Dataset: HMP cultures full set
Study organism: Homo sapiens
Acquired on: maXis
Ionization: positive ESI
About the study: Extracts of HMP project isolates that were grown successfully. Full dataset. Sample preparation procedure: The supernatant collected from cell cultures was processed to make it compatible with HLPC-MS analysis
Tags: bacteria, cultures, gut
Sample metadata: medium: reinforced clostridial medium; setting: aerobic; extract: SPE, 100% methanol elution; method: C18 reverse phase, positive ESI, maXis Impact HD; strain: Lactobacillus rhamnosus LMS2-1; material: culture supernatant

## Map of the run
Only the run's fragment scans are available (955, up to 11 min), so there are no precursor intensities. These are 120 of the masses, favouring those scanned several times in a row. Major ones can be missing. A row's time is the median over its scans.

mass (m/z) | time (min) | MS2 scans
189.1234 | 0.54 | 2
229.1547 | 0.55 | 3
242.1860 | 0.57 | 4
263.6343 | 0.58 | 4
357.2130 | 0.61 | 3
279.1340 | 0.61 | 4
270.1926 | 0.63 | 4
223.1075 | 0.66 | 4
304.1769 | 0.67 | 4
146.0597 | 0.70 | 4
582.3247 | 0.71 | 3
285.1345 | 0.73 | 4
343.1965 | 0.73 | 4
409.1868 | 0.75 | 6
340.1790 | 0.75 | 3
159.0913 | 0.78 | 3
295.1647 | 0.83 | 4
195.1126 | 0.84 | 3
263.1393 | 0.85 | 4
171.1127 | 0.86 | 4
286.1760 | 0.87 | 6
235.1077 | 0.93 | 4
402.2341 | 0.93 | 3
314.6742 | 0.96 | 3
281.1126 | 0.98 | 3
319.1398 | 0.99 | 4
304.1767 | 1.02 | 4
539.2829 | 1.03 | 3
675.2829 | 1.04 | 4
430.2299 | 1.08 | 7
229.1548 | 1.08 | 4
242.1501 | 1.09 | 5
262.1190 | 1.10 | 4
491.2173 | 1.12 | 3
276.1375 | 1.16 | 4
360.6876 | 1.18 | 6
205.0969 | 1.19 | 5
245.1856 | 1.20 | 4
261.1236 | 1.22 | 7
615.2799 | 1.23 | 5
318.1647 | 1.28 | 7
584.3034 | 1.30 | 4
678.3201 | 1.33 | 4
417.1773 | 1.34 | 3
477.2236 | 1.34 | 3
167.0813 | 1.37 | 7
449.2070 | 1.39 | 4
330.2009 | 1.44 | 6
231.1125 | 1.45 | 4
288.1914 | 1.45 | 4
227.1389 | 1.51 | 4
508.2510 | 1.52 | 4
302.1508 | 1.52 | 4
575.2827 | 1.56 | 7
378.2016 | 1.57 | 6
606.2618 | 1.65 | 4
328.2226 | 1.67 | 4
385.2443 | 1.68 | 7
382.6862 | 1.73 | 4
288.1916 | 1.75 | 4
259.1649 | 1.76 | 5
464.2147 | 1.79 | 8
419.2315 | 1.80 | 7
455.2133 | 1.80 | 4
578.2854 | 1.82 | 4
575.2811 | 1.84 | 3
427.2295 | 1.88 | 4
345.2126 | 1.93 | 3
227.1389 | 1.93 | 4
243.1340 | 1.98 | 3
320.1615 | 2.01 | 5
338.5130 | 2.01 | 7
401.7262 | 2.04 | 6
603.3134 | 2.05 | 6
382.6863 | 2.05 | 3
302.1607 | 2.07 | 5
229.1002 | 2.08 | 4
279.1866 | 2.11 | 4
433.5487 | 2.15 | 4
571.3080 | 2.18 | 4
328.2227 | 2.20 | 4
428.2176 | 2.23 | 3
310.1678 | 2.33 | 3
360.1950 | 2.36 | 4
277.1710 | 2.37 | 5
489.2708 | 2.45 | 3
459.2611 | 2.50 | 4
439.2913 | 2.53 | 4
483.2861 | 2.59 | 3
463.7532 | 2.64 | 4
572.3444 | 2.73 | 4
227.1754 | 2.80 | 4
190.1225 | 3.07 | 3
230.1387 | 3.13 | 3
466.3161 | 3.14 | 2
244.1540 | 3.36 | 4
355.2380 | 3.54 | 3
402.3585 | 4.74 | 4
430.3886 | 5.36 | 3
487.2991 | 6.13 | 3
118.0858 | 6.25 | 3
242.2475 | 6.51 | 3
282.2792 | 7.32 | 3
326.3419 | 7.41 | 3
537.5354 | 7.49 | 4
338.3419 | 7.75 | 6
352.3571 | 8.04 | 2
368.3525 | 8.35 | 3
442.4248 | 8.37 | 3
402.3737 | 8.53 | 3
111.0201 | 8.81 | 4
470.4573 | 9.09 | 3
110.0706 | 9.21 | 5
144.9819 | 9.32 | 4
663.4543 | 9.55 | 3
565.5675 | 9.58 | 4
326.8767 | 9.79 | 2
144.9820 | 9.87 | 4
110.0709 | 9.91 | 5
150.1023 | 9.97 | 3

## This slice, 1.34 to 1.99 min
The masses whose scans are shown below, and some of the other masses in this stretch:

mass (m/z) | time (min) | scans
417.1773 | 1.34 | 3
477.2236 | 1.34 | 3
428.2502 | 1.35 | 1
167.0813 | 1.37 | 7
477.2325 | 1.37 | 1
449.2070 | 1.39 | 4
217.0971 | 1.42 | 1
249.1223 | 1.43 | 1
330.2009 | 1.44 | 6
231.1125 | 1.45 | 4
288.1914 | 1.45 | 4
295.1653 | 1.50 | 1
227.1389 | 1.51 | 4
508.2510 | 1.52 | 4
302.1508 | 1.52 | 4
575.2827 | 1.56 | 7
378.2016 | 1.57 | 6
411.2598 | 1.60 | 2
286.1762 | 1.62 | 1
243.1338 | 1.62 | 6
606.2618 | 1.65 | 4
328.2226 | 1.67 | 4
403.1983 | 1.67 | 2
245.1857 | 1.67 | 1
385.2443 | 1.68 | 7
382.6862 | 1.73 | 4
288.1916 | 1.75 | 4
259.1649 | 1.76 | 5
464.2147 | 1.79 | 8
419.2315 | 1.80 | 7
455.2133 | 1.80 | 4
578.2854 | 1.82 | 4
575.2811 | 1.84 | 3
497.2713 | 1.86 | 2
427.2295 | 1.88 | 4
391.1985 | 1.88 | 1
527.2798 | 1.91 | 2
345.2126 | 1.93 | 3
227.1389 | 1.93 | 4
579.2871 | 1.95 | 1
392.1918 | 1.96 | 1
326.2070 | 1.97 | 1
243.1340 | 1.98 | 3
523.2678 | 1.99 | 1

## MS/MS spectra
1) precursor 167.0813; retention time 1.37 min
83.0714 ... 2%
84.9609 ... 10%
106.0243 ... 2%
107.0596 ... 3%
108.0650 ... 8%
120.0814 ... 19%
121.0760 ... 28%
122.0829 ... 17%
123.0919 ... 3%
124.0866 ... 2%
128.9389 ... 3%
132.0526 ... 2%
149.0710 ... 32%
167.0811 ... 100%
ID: Ion C8H11N2O2+, likely [M+H]+ of C8H10N2O2; structure open. Confidence 0.97.
Annotated peaks: m/z 107.0596 C6H7N2+ (loss of C2H4O2) | m/z 121.0760 C7H9N2+ (loss of CH2O2) | m/z 122.0829 C7H10N2+• | m/z 123.0919 C7H11N2+ (loss of CO2) | m/z 149.0710 C8H9N2O+ (loss of H2O) | m/z 167.0811 C8H11N2O2+ (precursor)

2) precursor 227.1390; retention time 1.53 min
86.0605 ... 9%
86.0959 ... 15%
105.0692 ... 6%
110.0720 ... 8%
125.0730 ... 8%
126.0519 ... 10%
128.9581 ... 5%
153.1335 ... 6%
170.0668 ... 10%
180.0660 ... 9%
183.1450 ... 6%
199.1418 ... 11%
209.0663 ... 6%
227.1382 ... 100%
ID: Best ion formula, uncertain: C11H19N2O3+.

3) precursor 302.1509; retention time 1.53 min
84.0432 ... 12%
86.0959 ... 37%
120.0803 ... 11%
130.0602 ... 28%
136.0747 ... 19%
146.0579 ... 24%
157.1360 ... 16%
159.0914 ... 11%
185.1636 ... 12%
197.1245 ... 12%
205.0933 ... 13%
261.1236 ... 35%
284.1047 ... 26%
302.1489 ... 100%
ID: Ion formula C16H20N3O3+; adduct and structure open. This scan alone may not settle the call.

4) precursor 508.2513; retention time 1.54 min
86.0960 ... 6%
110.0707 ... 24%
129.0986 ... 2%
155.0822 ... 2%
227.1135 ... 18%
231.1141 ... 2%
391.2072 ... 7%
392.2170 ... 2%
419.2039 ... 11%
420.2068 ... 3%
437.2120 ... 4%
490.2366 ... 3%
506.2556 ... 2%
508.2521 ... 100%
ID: Ion C22H34N7O7+, likely [M+H]+ of C22H33N7O7; structure open. Confidence 0.77. Class: Polypeptides. This scan alone may not settle the call.
Chance of each structure for C22H33N7O7 [M+H]+: 0.09 CC(C)CC(NC(=O)CNC(=O)C1CCC(=O)N1)C(=O)NC(Cc1cnc[nH]1)C(=O)NC(C)C(=O)O (in silico) | 0.05 CCC(C)C(NC(=O)CNC(=O)C1CCC(=O)N1)C(=O)NC(Cc1cnc[nH]1)C(=O)NC(C)C(=O)O (in silico) | 0.86 something else
Annotated peaks: m/z 86.0960 C5H12N+ | m/z 110.0707 C5H8N3+ | m/z 155.0822 C7H11N2O2+ | m/z 227.1135 C9H15N4O3+ | m/z 391.2072 C18H27N6O4+ | m/z 419.2039 C19H27N6O5+ (loss of C3H7NO2) | m/z 437.2120 C19H29N6O6+ (loss of C3H5NO) | m/z 490.2366 C22H32N7O6+ (loss of H2O) | m/z 508.2521 C22H34N7O7+ (precursor)

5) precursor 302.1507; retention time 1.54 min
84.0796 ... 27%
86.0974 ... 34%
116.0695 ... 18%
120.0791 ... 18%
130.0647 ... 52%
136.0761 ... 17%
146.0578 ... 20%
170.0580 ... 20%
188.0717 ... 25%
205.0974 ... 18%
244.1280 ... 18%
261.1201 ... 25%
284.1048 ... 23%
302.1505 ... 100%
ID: Ion formula C16H20N3O3+; adduct and structure open. This scan alone may not settle the call.

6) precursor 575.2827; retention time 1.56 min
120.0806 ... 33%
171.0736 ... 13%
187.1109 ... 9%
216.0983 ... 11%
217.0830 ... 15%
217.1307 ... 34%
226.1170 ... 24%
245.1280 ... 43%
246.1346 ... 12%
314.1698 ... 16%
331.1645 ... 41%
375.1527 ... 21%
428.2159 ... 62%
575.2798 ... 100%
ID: Likely NC(=O)CCC(NC(=O)C1CCCN1C(=O)C1CCCN1C(=O)C(N)Cc1ccccc1)C(=O)NC(CO)C(=O)O or a close isomer (C27H38N6O8, [M+H]+). Confidence 0.72. Class: Polypeptides.
Annotated peaks: m/z 171.0736 C5H9N5O2+• | m/z 187.1109 C13H15O+ | m/z 217.0830 C9H9N6O+ | m/z 226.1170 C10H16N3O3+ | m/z 245.1280 C14H17N2O2+ | m/z 314.1698 C14H24N3O5+ | m/z 331.1645 C18H23N2O4+ | m/z 375.1527 C19H23N2O6+ | m/z 428.2159 C23H30N3O5+

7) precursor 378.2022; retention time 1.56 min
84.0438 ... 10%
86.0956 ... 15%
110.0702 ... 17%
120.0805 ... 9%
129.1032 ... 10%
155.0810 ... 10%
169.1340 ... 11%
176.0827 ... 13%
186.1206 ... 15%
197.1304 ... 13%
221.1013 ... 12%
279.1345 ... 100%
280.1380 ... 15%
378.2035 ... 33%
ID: Tentatively Tyr-Val-Pro, CC(C)C(NC(=O)C(N)Cc1ccc(O)cc1)C(=O)N1CCCC1C(=O)O or a related isomer (C19H27N3O5, [M+H]+). Confidence 0.57. Class: Carboxylic acids and derivatives. This scan alone may not settle the call.
Annotated peaks: m/z 84.0438 C4H6NO+ | m/z 86.0956 C5H12N+ | m/z 110.0702 C5H8N3+ | m/z 155.0810 C7H11N2O2+ | m/z 169.1340 C9H17N2O+ | m/z 176.0827 C11H12O2+• | m/z 197.1304 C15H17+ | m/z 279.1345 C14H19N2O4+ (loss of C5H9NO)

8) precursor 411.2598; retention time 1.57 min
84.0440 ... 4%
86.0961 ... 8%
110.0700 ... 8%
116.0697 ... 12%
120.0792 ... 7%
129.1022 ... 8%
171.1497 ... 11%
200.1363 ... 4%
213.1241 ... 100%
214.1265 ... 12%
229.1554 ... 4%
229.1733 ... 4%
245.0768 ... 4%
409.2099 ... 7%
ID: Best ion formula, uncertain: C20H35N4O5+. Confidence 0.58.
Chance of each structure for C20H34N4O5 [M+H]+: 0.37 CC(C)C(N)C(=O)NC(C(=O)N1CCCC1C(=O)N1CCCC1C(=O)O)C(C)C | 0.63 something else
Annotated peaks: m/z 86.0961 C5H12N+ | m/z 110.0700 C5H8N3+ | m/z 116.0697 C5H10NO2+ | m/z 129.1022 C6H13N2O+ | m/z 171.1497 C9H19N2O+ | m/z 213.1241 C10H17N2O3+ | m/z 229.1554 C11H21N2O3+

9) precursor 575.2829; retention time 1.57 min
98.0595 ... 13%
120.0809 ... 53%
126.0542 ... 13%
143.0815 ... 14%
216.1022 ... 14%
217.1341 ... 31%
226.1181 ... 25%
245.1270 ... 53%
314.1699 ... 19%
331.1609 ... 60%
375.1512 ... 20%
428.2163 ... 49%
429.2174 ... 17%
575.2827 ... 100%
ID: Likely NC(=O)CCC(NC(=O)C1CCCN1C(=O)C1CCCN1C(=O)C(N)Cc1ccccc1)C(=O)NC(CO)C(=O)O or a close isomer (C27H38N6O8, [M+H]+). Confidence 0.72. Class: Polypeptides.
Annotated peaks: m/z 98.0595 C5H8NO+ | m/z 126.0542 C6H8NO2+ | m/z 143.0815 C6H11N2O2+ | m/z 216.1022 C13H14NO2+ | m/z 217.1341 C13H17N2O+ | m/z 226.1181 C10H16N3O3+ | m/z 245.1270 C14H17N2O2+ | m/z 314.1699 C14H24N3O5+ | m/z 331.1609 C13H23N4O6+ | m/z 428.2163 C23H30N3O5+ | m/z 575.2827 C27H39N6O8+ (precursor)

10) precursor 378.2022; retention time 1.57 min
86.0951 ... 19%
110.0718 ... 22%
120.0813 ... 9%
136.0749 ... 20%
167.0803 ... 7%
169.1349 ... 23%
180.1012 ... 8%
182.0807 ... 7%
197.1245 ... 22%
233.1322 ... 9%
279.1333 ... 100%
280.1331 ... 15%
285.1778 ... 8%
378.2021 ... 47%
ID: Tentatively Tyr-Val-Pro, CC(C)C(NC(=O)C(N)Cc1ccc(O)cc1)C(=O)N1CCCC1C(=O)O or a related isomer (C19H27N3O5, [M+H]+). Confidence 0.57. Class: Carboxylic acids and derivatives. This scan alone may not settle the call.
Annotated peaks: m/z 86.0951 C5H12N+ | m/z 110.0718 C5H8N3+ | m/z 136.0749 C8H10NO+ | m/z 167.0803 C8H11N2O2+ | m/z 180.1012 C10H14NO2+ | m/z 182.0807 C9H12NO3+ | m/z 233.1322 C18H17+ | m/z 279.1333 C14H19N2O4+ (loss of C5H9NO) | m/z 280.1331 C18H18NO2+ | m/z 285.1778 C14H25N2O4+ (loss of C5H3NO) | m/z 378.2021 C19H28N3O5+ (precursor)

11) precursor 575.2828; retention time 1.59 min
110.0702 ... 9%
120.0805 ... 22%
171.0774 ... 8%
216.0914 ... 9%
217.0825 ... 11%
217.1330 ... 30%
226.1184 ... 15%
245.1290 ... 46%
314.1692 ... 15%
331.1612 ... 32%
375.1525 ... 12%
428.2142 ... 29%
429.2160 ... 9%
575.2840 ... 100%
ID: Likely NC(=O)CCC(NC(=O)C1CCCN1C(=O)C1CCCN1C(=O)C(N)Cc1ccccc1)C(=O)NC(CO)C(=O)O or a close isomer (C27H38N6O8, [M+H]+). Confidence 0.73. Class: Polypeptides.
Annotated peaks: m/z 110.0702 C5H8N3+ | m/z 171.0774 C10H9N3+• | m/z 217.1330 C13H17N2O+ | m/z 226.1184 C10H16N3O3+ | m/z 245.1290 C14H17N2O2+ | m/z 314.1692 C14H24N3O5+ | m/z 331.1612 C13H23N4O6+ | m/z 575.2840 C27H39N6O8+ (precursor)

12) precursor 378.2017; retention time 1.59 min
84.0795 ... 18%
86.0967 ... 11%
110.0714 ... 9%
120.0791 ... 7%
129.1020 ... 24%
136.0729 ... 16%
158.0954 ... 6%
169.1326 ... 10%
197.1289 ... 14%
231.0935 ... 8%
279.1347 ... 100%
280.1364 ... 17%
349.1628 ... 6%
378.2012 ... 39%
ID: Ion C19H28N3O5+, likely [M+H]+ of C19H27N3O5; structure open. This scan alone may not settle the call. Confidence 0.72.
Chance of each structure for C19H27N3O5 [M+H]+: 0.21 Val-Tyr-Pro, CC(C)C(N)C(=O)NC(Cc1ccc(O)cc1)C(=O)N1CCCC1C(=O)O | 0.15 Tyr-Val-Pro, CC(C)C(NC(=O)C(N)Cc1ccc(O)cc1)C(=O)N1CCCC1C(=O)O | 0.64 something else
Annotated peaks: m/z 84.0795 C5H10N+ | m/z 86.0967 C5H12N+ | m/z 110.0714 C5H8N3+ | m/z 129.1020 C6H13N2O+ | m/z 158.0954 C11H12N+ | m/z 169.1326 C9H17N2O+ | m/z 197.1289 C10H17N2O2+ | m/z 279.1347 C14H19N2O4+ (loss of C5H9NO)

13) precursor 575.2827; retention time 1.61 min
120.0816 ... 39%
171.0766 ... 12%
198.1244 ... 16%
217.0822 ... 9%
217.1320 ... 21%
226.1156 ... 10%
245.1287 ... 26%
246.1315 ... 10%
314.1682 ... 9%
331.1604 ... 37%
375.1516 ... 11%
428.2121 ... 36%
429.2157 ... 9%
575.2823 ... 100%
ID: Ion formula C27H39N6O8+; adduct and structure open. Confidence 0.99. Class: Polypeptides.
Annotated peaks: m/z 171.0766 C7H11N2O3+ | m/z 217.1320 C13H17N2O+ | m/z 245.1287 C14H17N2O2+ | m/z 331.1604 C13H23N4O6+ | m/z 428.2121 C18H30N5O7+ | m/z 575.2823 C27H39N6O8+ (precursor)

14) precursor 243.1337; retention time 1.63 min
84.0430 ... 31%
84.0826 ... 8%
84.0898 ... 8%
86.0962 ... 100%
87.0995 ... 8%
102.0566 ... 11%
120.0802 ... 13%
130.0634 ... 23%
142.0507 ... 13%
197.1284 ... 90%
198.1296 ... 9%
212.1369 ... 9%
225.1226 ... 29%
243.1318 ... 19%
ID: Ion C11H19N2O4+, likely [M+H]+ of C11H18N2O4; structure open. Confidence 0.84. Class: Carboxylic acids and derivatives.
Chance of each structure for C11H18N2O4 [M+H]+: 0.13 Pyroglutamylleucine, CC(C)CC(NC(=O)C1CCC(=O)N1)C(=O)O | 0.06 PyroglutamylIsoleucine, CCC(C)C(NC(=O)C1CCC(=O)N1)C(=O)O | 0.81 something else
Annotated peaks: m/z 84.0430 C4H6NO+ | m/z 86.0962 C5H12N+ | m/z 130.0634 C9H8N+ | m/z 197.1284 C10H17N2O2+ (loss of CH2O2) | m/z 225.1226 C11H17N2O3+ (loss of H2O) | m/z 243.1318 C11H19N2O4+ (precursor)

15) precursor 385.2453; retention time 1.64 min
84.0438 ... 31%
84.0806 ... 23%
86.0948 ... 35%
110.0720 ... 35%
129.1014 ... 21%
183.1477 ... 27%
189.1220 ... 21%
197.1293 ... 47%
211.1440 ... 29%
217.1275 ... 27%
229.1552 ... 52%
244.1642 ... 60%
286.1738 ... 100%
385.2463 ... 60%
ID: Ion C18H33N4O5+, likely [M+H]+ of C18H32N4O5; structure open. Confidence 0.92. Class: Polypeptides. This scan alone may not settle the call.
Chance of each structure for C18H32N4O5 [M+H]+: 0.14 CC(C)CC(NC(=O)C1CCCN1C(=O)C(N)C(C)C)C(=O)NCC(=O)O (in silico) | 0.04 CCC(C)C(NC(=O)C1CCCN1C(=O)C(N)C(C)C)C(=O)NCC(=O)O (in silico) | 0.82 something else
Annotated peaks: m/z 84.0438 C4H6NO+ | m/z 84.0806 C5H10N+ | m/z 86.0948 C5H12N+ | m/z 129.1014 C6H13N2O+ | m/z 183.1477 C10H19N2O+ | m/z 189.1220 C8H17N2O3+ | m/z 211.1440 C11H19N2O2+ | m/z 217.1275 C8H17N4O3+ | m/z 229.1552 C11H21N2O3+ | m/z 244.1642 C11H22N3O3+ | m/z 286.1738 C13H24N3O4+ (loss of C5H9NO) | m/z 385.2463 C18H33N4O5+ (precursor)

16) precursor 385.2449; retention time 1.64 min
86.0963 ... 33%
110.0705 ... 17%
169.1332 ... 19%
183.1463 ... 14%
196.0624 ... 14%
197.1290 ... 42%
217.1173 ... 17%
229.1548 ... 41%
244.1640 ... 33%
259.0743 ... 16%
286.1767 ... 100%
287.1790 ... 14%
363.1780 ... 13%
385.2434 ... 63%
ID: Ion C18H33N4O5+, likely [M+H]+ of C18H32N4O5; structure open. Confidence 0.77.
Annotated peaks: m/z 86.0963 C5H12N+ | m/z 110.0705 C5H8N3+ | m/z 169.1332 C9H17N2O+ | m/z 196.0624 C12H8N2O+• | m/z 197.1290 C10H17N2O2+ | m/z 217.1173 C9H17N2O4+ | m/z 229.1548 C11H21N2O3+ | m/z 244.1640 C11H22N3O3+ | m/z 385.2434 C18H33N4O5+ (precursor)

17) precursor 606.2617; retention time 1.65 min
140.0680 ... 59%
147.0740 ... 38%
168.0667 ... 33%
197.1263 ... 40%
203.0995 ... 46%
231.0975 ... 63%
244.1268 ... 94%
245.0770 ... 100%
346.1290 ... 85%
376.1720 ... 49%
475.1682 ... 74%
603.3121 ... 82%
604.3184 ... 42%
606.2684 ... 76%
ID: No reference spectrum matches. No formula scored well.

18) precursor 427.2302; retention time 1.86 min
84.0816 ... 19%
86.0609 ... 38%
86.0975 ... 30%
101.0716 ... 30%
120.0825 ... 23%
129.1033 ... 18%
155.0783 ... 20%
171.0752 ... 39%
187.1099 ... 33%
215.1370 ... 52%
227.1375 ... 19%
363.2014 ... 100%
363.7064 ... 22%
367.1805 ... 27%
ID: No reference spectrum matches. No formula scored well. Small ions: 101.0716 C4H9N2O+, 86.0609 C4H8NO+, 84.0816 C5H10N+.

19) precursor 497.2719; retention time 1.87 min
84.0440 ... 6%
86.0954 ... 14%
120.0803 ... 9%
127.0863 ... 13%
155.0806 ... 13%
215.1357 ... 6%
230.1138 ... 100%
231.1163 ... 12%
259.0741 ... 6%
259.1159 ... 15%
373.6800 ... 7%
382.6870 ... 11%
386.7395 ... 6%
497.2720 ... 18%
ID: Ion C22H37N6O7+, likely [M+H]+ of C22H36N6O7; structure open. Confidence 0.89. Class: Polypeptides.
Chance of each structure for C22H36N6O7 [M+H]+: 0.22 CCC(C)C(NC(=O)C1CCCN1C(=O)CN)C(=O)N1CCCC1C(=O)NC(CC(N)=O)C(=O)O | 0.04 CCC(C)C(NC(=O)CNC(=O)C1CCCN1)C(=O)N1CCCC1C(=O)NC(CC(N)=O)C(=O)O (in silico) | 0.03 CC(C)CC(NC(=O)C1CCCN1C(=O)CN)C(=O)N1CCCC1C(=O)NC(CC(N)=O)C(=O)O (in silico) | 0.71 something else
Annotated peaks: m/z 84.0440 C4H6NO+ | m/z 86.0954 C5H12N+ | m/z 127.0863 C6H11N2O+ | m/z 155.0806 C7H11N2O2+ | m/z 230.1138 C9H16N3O4+ | m/z 259.0741 C18H11O2+ | m/z 497.2720 C22H37N6O7+ (precursor)

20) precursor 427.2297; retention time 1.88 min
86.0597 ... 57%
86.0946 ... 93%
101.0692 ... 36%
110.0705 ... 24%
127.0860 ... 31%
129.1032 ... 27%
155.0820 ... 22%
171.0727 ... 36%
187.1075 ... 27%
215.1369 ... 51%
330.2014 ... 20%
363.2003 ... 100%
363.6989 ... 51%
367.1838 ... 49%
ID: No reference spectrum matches. No formula scored well. Small ions: 86.0597 C4H8NO+.

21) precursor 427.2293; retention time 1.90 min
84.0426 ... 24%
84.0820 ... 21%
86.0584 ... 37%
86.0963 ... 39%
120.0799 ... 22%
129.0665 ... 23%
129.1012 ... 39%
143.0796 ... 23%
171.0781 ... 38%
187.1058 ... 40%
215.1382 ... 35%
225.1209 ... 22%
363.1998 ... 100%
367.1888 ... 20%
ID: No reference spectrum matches. No formula scored well. Small ions: 86.0963 C5H12N+.

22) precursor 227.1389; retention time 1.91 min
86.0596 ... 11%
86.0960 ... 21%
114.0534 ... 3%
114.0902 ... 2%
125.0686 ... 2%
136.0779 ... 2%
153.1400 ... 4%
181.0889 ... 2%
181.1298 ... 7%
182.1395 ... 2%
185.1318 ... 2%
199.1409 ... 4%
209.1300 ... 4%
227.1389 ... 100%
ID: Ion C11H19N2O3+, likely [M+H]+ of C11H18N2O3; structure open. Confidence 0.93. Class: Carboxylic acids and derivatives. This scan alone may not settle the call.
Chance of each structure for C11H18N2O3 [M+H]+: 0.15 cyclo(L-Leu-L-4-Hyp), CC(C)CC1NC(=O)C2CC(O)CN2C1=O | 0.11 CCC(C)C1NC(=O)C2CC(O)CN2C1=O | 0.09 CC(C)CC1NC(=O)C2C(O)CCN2C1=O | 0.08 CCC(C)C1NC(=O)C2C(O)CCN2C1=O | 0.04 CCC(C)C1NC(=O)C2CCC(O)N2C1=O | 0.53 something else
Annotated peaks: m/z 86.0596 C4H8NO+ | m/z 86.0960 C5H12N+ | m/z 114.0534 C5H8NO2+ | m/z 114.0902 C6H12NO+ | m/z 227.1389 C11H19N2O3+ (precursor)

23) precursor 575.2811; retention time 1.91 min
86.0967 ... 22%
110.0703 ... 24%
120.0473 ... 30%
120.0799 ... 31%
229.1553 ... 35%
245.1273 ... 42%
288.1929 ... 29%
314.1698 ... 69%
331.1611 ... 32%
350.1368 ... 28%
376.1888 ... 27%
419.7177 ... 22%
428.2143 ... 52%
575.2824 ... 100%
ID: Best ion formula, uncertain: C27H39N6O8+. This scan alone may not settle the call. Confidence 0.79.
Chance of each structure for C27H38N6O8 [M+H]+: 0.21 NC(=O)CCC(NC(=O)C1CCCN1C(=O)C1CCCN1C(=O)C(N)Cc1ccccc1)C(=O)NC(CO)C(=O)O | 0.79 something else
Annotated peaks: m/z 86.0967 C5H12N+ | m/z 110.0703 C5H8N3+ | m/z 229.1553 C11H21N2O3+ | m/z 245.1273 C14H17N2O2+ | m/z 314.1698 C14H24N3O5+ | m/z 331.1611 C13H23N4O6+ | m/z 350.1368 C21H20NO4+ | m/z 376.1888 C24H26NO3+ | m/z 575.2824 C27H39N6O8+ (precursor)

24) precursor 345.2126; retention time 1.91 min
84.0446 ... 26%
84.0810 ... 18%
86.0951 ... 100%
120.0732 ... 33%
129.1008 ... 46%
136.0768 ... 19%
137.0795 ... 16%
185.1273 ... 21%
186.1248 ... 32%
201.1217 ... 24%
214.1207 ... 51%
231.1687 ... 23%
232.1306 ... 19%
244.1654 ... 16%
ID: Best ion formula, uncertain: C15H29N4O5+. This scan alone may not settle the call. Confidence 0.80.
Annotated peaks: m/z 84.0446 C4H6NO+ | m/z 84.0810 C5H10N+ | m/z 86.0951 C5H12N+ | m/z 129.1008 C6H13N2O+ | m/z 137.0795 C5H13O4+ | m/z 185.1273 C9H17N2O2+ | m/z 201.1217 C9H17N2O3+ | m/z 231.1687 C11H23N2O3+ | m/z 244.1654 C11H22N3O3+

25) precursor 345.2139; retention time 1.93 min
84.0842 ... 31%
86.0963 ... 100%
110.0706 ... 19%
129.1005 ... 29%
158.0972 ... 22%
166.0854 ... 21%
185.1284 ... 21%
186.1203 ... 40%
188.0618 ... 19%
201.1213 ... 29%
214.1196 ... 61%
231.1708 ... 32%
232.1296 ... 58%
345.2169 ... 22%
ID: Best ion formula, uncertain: C15H29N4O5+. This scan alone may not settle the call. Confidence 0.78.
Annotated peaks: m/z 86.0963 C5H12N+ | m/z 110.0706 C5H8N3+ | m/z 129.1005 C6H13N2O+ | m/z 166.0854 C9H12NO2+ | m/z 185.1284 C9H17N2O2+ | m/z 201.1213 C9H17N2O3+ | m/z 231.1708 C11H23N2O3+

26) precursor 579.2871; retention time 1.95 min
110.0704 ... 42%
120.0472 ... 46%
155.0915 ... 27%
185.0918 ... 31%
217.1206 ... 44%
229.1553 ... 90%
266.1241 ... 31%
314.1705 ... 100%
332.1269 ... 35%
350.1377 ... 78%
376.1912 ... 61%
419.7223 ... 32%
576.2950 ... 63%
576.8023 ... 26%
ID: Ion C24H44N5O9S+, likely [M+H]+ of C24H43N5O9S; structure open. The selected precursor is its M+1 isotope peak. Confidence 0.70.

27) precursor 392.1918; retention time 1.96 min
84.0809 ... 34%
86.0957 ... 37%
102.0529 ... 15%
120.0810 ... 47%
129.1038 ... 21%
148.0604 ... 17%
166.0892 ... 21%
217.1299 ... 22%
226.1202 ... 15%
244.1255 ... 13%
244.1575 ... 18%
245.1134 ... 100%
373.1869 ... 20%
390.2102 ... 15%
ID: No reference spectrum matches. No formula scored well. Small ions: 86.0957 C5H12N+, 84.0809 C5H10N+.

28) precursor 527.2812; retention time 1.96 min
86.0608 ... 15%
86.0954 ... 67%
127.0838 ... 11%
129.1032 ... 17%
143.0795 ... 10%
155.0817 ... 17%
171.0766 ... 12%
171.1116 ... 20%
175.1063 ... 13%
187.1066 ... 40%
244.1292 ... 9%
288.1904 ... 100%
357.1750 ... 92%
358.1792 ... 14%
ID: Ion C23H39N6O8+, likely [M+H]+ of C23H38N6O8; structure open. This scan alone may not settle the call. Confidence 0.91.
Chance of each structure for C23H38N6O8 [M+H]+: 0.07 CC(C)CC(NC(=O)CN)C(=O)N1CC(O)CC1C(=O)NCC(=O)N1CCCC1C(=O)NC(C)C(=O)O (in silico) | 0.04 CCC(C)C(NC(=O)CN)C(=O)N1CC(O)CC1C(=O)NCC(=O)N1CCCC1C(=O)NC(C)C(=O)O (in silico) | 0.89 something else
Annotated peaks: m/z 86.0608 C4H8NO+ | m/z 86.0954 C5H12N+ | m/z 155.0817 C7H11N2O2+ | m/z 171.0766 C7H11N2O3+ | m/z 171.1116 C8H15N2O2+ | m/z 175.1063 C7H15N2O3+ | m/z 187.1066 C8H15N2O3+ | m/z 244.1292 C10H18N3O4+ | m/z 288.1904 C13H26N3O4+ | m/z 357.1750 C15H25N4O6+

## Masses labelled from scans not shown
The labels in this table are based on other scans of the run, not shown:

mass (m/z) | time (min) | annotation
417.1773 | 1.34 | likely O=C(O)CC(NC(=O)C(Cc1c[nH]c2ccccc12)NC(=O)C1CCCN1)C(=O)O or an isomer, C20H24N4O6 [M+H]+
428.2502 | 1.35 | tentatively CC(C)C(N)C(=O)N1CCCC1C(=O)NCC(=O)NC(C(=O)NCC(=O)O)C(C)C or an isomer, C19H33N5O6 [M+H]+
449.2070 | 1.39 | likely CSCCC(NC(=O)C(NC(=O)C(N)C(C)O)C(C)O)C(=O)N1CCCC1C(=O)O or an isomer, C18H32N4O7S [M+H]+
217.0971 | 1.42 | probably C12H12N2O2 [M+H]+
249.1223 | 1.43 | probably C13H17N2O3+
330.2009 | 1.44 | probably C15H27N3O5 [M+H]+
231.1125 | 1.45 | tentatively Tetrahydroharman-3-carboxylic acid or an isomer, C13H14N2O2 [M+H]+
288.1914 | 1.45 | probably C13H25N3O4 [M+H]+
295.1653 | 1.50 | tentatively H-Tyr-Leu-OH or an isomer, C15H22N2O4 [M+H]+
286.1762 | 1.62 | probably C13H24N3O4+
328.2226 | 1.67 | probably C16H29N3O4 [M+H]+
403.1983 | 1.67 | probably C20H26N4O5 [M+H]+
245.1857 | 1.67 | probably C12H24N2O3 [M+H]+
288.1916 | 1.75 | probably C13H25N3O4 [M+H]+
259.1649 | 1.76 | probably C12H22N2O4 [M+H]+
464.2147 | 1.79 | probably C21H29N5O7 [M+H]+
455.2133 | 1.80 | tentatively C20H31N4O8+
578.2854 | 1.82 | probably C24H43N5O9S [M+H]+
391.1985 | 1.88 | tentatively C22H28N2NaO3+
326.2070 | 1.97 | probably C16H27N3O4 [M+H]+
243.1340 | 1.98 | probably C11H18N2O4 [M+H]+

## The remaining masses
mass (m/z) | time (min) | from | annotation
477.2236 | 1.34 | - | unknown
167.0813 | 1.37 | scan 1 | probably C8H10N2O2 [M+H]+
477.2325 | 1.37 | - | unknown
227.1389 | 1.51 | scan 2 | tentatively C11H19N2O3+
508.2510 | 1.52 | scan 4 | probably C22H33N7O7 [M+H]+
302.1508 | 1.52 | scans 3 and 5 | probably C16H20N3O3+
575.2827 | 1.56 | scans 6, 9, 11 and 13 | likely NC(=O)CCC(NC(=O)C1CCCN1C(=O)C1CCCN1C(=O)C(N)Cc1ccccc1)C(=O)NC(CO)C(=O)O or an isomer, C27H38N6O8 [M+H]+
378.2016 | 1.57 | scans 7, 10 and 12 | tentatively Tyr-Val-Pro or an isomer, C19H27N3O5 [M+H]+
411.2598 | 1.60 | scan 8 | tentatively C20H35N4O5+
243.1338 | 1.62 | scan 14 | probably C11H18N2O4 [M+H]+
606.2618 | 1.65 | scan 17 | unknown
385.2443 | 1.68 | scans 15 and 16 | probably C18H32N4O5 [M+H]+
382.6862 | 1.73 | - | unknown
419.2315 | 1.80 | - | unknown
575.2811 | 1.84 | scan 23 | tentatively C27H39N6O8+
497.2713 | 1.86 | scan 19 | probably C22H36N6O7 [M+H]+
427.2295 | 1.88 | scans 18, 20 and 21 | unknown
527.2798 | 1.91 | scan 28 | probably C23H38N6O8 [M+H]+
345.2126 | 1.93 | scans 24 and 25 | tentatively C15H29N4O5+
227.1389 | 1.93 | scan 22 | probably C11H18N2O3 [M+H]+
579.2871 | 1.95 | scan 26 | perhaps an isotope peak of C24H44N5O9S+
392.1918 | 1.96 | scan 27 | unknown
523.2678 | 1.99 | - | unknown